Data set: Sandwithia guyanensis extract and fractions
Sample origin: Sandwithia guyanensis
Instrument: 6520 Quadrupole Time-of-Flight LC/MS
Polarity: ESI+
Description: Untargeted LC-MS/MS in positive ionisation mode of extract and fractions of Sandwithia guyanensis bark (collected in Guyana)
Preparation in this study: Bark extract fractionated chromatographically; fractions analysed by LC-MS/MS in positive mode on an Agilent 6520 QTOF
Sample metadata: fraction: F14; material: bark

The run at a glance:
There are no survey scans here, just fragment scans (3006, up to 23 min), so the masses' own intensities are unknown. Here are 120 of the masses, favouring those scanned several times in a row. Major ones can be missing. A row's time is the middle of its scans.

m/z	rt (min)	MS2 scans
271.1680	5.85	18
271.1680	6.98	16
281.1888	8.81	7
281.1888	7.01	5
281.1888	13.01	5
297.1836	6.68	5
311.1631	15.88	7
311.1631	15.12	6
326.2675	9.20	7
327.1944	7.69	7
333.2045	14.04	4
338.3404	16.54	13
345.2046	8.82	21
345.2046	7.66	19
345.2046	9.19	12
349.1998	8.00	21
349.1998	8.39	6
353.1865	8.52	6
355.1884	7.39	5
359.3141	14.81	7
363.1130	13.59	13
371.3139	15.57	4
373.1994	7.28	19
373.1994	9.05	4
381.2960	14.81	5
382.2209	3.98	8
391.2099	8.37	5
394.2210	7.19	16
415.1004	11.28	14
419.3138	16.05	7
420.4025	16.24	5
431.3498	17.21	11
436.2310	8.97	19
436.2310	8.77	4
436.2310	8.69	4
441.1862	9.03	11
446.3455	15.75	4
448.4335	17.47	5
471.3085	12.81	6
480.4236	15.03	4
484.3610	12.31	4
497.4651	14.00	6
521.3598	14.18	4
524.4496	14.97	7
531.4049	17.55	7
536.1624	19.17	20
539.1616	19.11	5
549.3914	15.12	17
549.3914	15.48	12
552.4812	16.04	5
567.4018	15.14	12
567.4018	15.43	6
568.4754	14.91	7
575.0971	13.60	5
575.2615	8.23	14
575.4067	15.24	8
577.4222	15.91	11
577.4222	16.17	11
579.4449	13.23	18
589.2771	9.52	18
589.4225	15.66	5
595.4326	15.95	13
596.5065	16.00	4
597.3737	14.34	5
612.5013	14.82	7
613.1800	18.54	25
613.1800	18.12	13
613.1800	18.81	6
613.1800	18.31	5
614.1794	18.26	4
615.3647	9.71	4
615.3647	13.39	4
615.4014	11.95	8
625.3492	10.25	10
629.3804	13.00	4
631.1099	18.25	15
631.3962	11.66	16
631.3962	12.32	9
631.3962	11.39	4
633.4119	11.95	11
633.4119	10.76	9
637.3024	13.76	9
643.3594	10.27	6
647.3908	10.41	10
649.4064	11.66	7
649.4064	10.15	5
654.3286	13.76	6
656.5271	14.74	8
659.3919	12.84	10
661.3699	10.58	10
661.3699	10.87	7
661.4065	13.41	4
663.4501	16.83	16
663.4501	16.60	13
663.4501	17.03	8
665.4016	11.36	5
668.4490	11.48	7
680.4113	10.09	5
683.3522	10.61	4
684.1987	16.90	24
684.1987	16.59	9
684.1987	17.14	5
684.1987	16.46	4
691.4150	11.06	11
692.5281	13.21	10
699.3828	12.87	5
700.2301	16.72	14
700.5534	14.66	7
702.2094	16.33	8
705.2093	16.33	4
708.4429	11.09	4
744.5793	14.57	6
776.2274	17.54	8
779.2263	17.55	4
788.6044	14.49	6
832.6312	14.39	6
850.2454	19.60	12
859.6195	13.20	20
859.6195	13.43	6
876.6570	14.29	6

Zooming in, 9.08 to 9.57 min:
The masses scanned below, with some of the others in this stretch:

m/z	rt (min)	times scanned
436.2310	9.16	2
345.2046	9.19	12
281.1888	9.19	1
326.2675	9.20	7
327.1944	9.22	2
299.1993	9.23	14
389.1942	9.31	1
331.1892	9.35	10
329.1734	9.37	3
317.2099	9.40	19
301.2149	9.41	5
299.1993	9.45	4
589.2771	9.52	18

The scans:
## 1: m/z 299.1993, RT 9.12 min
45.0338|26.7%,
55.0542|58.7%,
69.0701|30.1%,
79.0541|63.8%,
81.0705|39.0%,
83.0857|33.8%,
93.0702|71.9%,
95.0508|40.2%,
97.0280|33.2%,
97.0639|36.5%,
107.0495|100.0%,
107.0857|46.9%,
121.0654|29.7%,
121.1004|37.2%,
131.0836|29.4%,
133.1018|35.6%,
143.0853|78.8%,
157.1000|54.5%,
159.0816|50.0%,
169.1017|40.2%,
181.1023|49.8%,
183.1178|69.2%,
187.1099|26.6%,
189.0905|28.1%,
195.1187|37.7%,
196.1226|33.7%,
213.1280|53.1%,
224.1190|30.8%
Composition C20H27O2+; not identified further. Confidence 0.93.

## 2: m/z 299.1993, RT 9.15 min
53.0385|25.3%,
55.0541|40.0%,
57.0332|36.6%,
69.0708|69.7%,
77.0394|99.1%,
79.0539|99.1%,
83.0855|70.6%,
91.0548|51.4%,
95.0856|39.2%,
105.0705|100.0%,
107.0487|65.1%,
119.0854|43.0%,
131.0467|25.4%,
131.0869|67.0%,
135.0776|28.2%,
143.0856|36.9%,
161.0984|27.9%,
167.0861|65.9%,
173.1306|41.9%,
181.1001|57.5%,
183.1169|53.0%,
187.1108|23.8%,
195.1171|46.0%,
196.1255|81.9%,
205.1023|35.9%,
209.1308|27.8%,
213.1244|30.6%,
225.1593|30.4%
Composition C20H27O2+; not identified further. Confidence 1.00.
Possible structures for C20H26O2 [M+H]+ (probability): Norethindrone, C#CC1(O)CCC2C3CCC4=CC(=O)CCC4C3CCC21C (14%) | CC(C#CC1=C(C)CCCC1(C)C)=CC=CC(C)=CC(=O)O (6%) | not listed (80%)

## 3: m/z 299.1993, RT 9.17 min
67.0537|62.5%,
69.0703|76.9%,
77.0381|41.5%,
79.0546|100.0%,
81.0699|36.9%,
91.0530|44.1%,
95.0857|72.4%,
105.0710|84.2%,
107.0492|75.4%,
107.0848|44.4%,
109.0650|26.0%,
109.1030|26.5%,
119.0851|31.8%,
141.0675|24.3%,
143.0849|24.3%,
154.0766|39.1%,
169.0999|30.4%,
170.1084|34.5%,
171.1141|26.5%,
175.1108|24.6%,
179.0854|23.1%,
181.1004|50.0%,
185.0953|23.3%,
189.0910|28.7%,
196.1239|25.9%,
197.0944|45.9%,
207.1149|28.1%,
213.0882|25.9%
Composition C20H27O2+; not identified further. Confidence 1.00.

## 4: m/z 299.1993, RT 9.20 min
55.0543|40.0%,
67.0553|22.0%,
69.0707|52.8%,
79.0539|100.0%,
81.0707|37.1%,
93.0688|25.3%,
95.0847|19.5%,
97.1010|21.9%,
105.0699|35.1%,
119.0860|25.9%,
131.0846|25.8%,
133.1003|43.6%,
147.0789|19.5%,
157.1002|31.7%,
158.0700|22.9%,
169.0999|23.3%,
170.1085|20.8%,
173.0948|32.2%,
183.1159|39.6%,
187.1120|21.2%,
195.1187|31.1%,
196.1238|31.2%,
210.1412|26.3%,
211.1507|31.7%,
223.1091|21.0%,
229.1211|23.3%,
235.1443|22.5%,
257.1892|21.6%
Composition C20H27O2+; not identified further. Confidence 0.97.

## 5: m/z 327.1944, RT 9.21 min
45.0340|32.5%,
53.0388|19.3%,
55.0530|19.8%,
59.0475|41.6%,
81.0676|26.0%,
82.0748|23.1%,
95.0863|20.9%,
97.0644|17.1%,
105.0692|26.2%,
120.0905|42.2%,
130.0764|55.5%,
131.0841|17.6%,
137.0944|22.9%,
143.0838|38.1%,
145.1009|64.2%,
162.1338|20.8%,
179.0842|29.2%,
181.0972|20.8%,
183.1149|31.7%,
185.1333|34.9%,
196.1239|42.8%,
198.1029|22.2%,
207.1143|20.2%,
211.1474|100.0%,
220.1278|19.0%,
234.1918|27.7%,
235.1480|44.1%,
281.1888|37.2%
Ion formula probably C21H27O3+.

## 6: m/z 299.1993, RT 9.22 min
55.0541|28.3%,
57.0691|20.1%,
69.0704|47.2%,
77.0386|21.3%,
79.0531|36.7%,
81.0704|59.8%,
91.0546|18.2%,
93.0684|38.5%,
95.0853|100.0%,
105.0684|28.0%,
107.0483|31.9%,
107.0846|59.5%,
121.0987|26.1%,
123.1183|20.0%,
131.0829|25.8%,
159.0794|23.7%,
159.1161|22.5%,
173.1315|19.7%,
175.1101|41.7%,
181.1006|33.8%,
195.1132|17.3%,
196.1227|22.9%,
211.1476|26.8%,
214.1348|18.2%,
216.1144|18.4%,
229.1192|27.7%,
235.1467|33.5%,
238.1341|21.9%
Composition C20H27O2+; not identified further. Confidence 0.95.

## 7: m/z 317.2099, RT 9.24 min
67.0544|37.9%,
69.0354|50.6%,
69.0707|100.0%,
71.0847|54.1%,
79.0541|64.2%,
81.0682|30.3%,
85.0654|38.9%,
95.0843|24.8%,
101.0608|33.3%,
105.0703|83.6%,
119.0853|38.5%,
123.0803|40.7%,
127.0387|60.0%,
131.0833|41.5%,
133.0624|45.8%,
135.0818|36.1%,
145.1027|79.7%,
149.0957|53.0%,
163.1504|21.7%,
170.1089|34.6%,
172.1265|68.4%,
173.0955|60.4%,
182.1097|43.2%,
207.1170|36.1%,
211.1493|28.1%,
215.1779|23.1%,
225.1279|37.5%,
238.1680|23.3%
Composition C20H29O3+; not identified further. Confidence 0.99.
Possible structures (probability): PGI2, CCCCCC(O)C=CC1C(O)CC2OC(=CCCCC(=O)O)CC21 as [M+H-2H2O]+ (5%) | 5,6-epoxyretinoate, CC(C=CC12OC1(C)CCCC2(C)C)=CC=CC(C)=CC(=O)O as [M+H]+ (5%) | not listed (90%)

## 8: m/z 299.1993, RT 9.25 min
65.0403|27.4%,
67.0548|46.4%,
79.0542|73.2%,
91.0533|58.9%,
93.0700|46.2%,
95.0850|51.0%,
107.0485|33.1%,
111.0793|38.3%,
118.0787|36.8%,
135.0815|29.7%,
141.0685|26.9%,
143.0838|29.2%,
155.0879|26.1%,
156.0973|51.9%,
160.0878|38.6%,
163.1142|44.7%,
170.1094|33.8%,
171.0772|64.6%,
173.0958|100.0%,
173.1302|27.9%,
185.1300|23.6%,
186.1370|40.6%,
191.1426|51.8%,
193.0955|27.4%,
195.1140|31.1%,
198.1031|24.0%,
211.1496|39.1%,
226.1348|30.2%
Composition C20H27O2+; not identified further. Confidence 0.98.
Possible structures for C20H26O2 [M+H]+ (probability): Norethynodrel, C#CC1(O)CCC2C3CCC4=C(CCC(=O)C4)C3CCC21C (9%) | CC12C=CC(=O)C=C1CCC1C2=CCC2(C)C1CCC2(C)O (3%) | not listed (88%)

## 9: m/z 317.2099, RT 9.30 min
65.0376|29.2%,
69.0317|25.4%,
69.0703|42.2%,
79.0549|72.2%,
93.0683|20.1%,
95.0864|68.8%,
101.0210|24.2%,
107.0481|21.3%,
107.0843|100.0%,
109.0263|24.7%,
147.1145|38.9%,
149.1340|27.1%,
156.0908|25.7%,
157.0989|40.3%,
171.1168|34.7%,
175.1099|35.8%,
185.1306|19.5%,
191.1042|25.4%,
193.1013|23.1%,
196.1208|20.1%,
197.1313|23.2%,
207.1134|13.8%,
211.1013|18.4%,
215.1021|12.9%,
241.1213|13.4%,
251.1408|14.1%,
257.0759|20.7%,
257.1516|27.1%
C20H29O3+; most likely C20H28O3 as [M+H]+. No structure assigned.

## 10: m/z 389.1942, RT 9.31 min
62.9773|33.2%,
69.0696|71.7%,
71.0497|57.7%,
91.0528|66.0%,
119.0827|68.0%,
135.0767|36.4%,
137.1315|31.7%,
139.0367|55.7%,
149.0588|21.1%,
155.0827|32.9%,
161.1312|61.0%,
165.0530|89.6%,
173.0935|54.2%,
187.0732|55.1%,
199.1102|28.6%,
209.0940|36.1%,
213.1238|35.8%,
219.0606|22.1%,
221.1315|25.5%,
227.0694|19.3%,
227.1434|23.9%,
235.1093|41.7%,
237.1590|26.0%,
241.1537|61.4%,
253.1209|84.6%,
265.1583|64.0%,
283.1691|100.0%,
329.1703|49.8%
Neutral losses: C6H10O5 to 227.1434. Fragments with one fitting formula: 71.0497 C4H7O+, 69.0696 C5H9+. No formula scored well. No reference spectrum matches.

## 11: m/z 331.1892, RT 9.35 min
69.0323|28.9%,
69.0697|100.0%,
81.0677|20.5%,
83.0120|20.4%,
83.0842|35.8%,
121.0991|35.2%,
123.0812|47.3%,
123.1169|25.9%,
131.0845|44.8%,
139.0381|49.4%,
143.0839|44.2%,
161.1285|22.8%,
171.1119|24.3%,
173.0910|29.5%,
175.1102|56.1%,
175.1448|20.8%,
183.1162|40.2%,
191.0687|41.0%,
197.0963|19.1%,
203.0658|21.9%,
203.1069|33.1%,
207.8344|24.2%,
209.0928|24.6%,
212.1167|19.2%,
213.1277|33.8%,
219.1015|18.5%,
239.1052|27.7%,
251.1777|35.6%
Tentatively Jolkinolide B, CC1=C2C3OC34CCC3C(C)(C)CCCC3(C)C4C3OC23OC1=O (C20H26O4, [M+H]+).

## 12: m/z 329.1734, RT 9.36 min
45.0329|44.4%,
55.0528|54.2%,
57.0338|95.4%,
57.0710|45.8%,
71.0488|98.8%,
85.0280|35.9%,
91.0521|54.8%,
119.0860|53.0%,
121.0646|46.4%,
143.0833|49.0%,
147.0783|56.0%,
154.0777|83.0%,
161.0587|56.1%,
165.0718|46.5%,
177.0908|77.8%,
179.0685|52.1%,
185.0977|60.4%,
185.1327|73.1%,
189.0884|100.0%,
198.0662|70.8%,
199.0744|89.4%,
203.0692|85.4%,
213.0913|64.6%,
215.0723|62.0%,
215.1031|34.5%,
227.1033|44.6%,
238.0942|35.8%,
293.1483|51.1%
Composition C20H25O4+; not identified further.

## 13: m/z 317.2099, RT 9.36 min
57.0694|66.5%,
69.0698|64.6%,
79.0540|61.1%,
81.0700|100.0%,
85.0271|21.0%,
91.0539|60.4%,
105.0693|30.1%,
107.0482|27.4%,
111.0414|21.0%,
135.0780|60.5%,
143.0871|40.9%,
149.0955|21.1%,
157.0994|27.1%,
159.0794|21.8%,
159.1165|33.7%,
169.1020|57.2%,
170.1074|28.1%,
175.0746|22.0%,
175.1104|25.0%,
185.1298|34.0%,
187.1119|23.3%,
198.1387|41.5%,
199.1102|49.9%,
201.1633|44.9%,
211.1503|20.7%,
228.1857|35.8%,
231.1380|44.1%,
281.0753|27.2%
Composition C20H29O3+; not identified further. Confidence 1.00.

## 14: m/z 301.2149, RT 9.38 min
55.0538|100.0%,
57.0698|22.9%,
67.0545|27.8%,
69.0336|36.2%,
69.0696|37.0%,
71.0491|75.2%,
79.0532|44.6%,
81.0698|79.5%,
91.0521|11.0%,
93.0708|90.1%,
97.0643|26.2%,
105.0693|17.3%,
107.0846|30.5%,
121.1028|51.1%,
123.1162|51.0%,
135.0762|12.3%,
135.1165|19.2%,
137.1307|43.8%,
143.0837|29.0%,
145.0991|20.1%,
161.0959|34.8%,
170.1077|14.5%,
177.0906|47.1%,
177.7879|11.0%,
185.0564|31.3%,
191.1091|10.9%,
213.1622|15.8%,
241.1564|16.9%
Composition C20H29O2+; not identified further. Confidence 0.99.
Possible structures (probability): Villosin, C=C1CCC2C(C)(C)CCCC2(C)C1C=CC1=CCOC1=O as [M+H]+ (6%) | Prostaglandin A1, CCCCCC(O)C=CC1C=CC(=O)C1CCCCCCC(=O)O as [M+H-2H2O]+ (4%) | not listed (90%)

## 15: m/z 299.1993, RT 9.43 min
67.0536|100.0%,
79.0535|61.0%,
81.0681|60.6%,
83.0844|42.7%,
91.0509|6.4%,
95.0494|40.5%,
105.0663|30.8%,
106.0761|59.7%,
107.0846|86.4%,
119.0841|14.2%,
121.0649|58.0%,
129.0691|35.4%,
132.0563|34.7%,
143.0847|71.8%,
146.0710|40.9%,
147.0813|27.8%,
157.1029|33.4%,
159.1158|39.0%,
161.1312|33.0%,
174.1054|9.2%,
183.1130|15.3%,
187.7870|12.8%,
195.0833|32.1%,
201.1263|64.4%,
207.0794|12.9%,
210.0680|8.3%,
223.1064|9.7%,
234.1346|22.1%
Composition C20H27O2+; not identified further. Confidence 0.91.

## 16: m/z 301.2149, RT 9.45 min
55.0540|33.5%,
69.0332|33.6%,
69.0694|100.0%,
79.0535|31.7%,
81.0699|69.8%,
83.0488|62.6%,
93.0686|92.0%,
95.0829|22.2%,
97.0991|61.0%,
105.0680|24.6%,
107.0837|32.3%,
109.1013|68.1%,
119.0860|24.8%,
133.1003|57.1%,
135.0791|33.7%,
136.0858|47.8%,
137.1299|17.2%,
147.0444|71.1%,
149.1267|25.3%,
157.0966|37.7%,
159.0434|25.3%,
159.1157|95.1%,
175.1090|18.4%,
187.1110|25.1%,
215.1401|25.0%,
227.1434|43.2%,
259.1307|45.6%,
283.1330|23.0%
Composition C20H29O2+; not identified further. Confidence 0.99.

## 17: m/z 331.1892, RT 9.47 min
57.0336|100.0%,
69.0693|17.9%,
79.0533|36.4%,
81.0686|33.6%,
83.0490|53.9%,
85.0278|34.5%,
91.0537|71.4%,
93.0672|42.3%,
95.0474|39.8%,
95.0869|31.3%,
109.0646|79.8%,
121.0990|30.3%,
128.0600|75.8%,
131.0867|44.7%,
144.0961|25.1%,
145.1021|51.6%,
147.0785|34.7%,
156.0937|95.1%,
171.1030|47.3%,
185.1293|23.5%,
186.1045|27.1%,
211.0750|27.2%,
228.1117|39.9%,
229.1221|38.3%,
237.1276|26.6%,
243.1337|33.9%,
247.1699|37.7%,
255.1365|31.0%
Composition C20H27O4+; not identified further. Confidence 0.99.

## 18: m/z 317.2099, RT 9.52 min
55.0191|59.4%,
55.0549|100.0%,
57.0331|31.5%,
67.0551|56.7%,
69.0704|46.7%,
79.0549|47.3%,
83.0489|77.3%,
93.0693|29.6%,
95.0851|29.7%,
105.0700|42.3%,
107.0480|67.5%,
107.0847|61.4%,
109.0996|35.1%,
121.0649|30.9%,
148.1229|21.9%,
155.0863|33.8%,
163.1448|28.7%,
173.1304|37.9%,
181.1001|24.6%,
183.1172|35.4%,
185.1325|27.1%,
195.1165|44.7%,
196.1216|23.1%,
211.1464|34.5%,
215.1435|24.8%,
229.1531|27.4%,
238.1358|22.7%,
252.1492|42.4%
Composition C20H29O3+; not identified further. Confidence 0.98.

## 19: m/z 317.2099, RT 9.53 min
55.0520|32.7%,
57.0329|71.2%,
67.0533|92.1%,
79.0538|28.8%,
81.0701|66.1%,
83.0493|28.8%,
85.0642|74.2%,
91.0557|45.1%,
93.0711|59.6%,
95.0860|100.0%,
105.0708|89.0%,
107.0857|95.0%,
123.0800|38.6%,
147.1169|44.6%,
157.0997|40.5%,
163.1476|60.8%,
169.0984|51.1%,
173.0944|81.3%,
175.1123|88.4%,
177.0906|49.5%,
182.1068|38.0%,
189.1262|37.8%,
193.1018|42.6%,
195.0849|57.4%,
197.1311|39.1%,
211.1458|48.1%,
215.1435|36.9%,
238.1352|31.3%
Composition C20H29O3+; not identified further. Confidence 0.99.

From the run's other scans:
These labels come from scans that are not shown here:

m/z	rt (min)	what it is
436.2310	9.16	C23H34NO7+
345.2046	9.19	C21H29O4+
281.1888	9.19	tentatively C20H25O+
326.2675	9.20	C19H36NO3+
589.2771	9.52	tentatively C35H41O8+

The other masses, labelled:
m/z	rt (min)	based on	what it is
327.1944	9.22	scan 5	tentatively C21H27O3+
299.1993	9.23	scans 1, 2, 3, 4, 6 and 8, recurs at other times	C20H27O2+ (perhaps background, or a peak's tail)
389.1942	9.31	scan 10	unlabelled
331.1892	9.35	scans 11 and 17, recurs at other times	tentatively Jolkinolide B, C20H26O4 [M+H]+ (perhaps background, or a peak's tail)
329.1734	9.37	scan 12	probably C20H25O4+
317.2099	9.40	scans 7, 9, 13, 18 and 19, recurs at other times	probably C20H28O3 [M+H]+ (perhaps background, or a peak's tail)
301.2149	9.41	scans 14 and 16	C20H29O2+
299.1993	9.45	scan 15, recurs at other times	C20H27O2+ (perhaps background, or a peak's tail)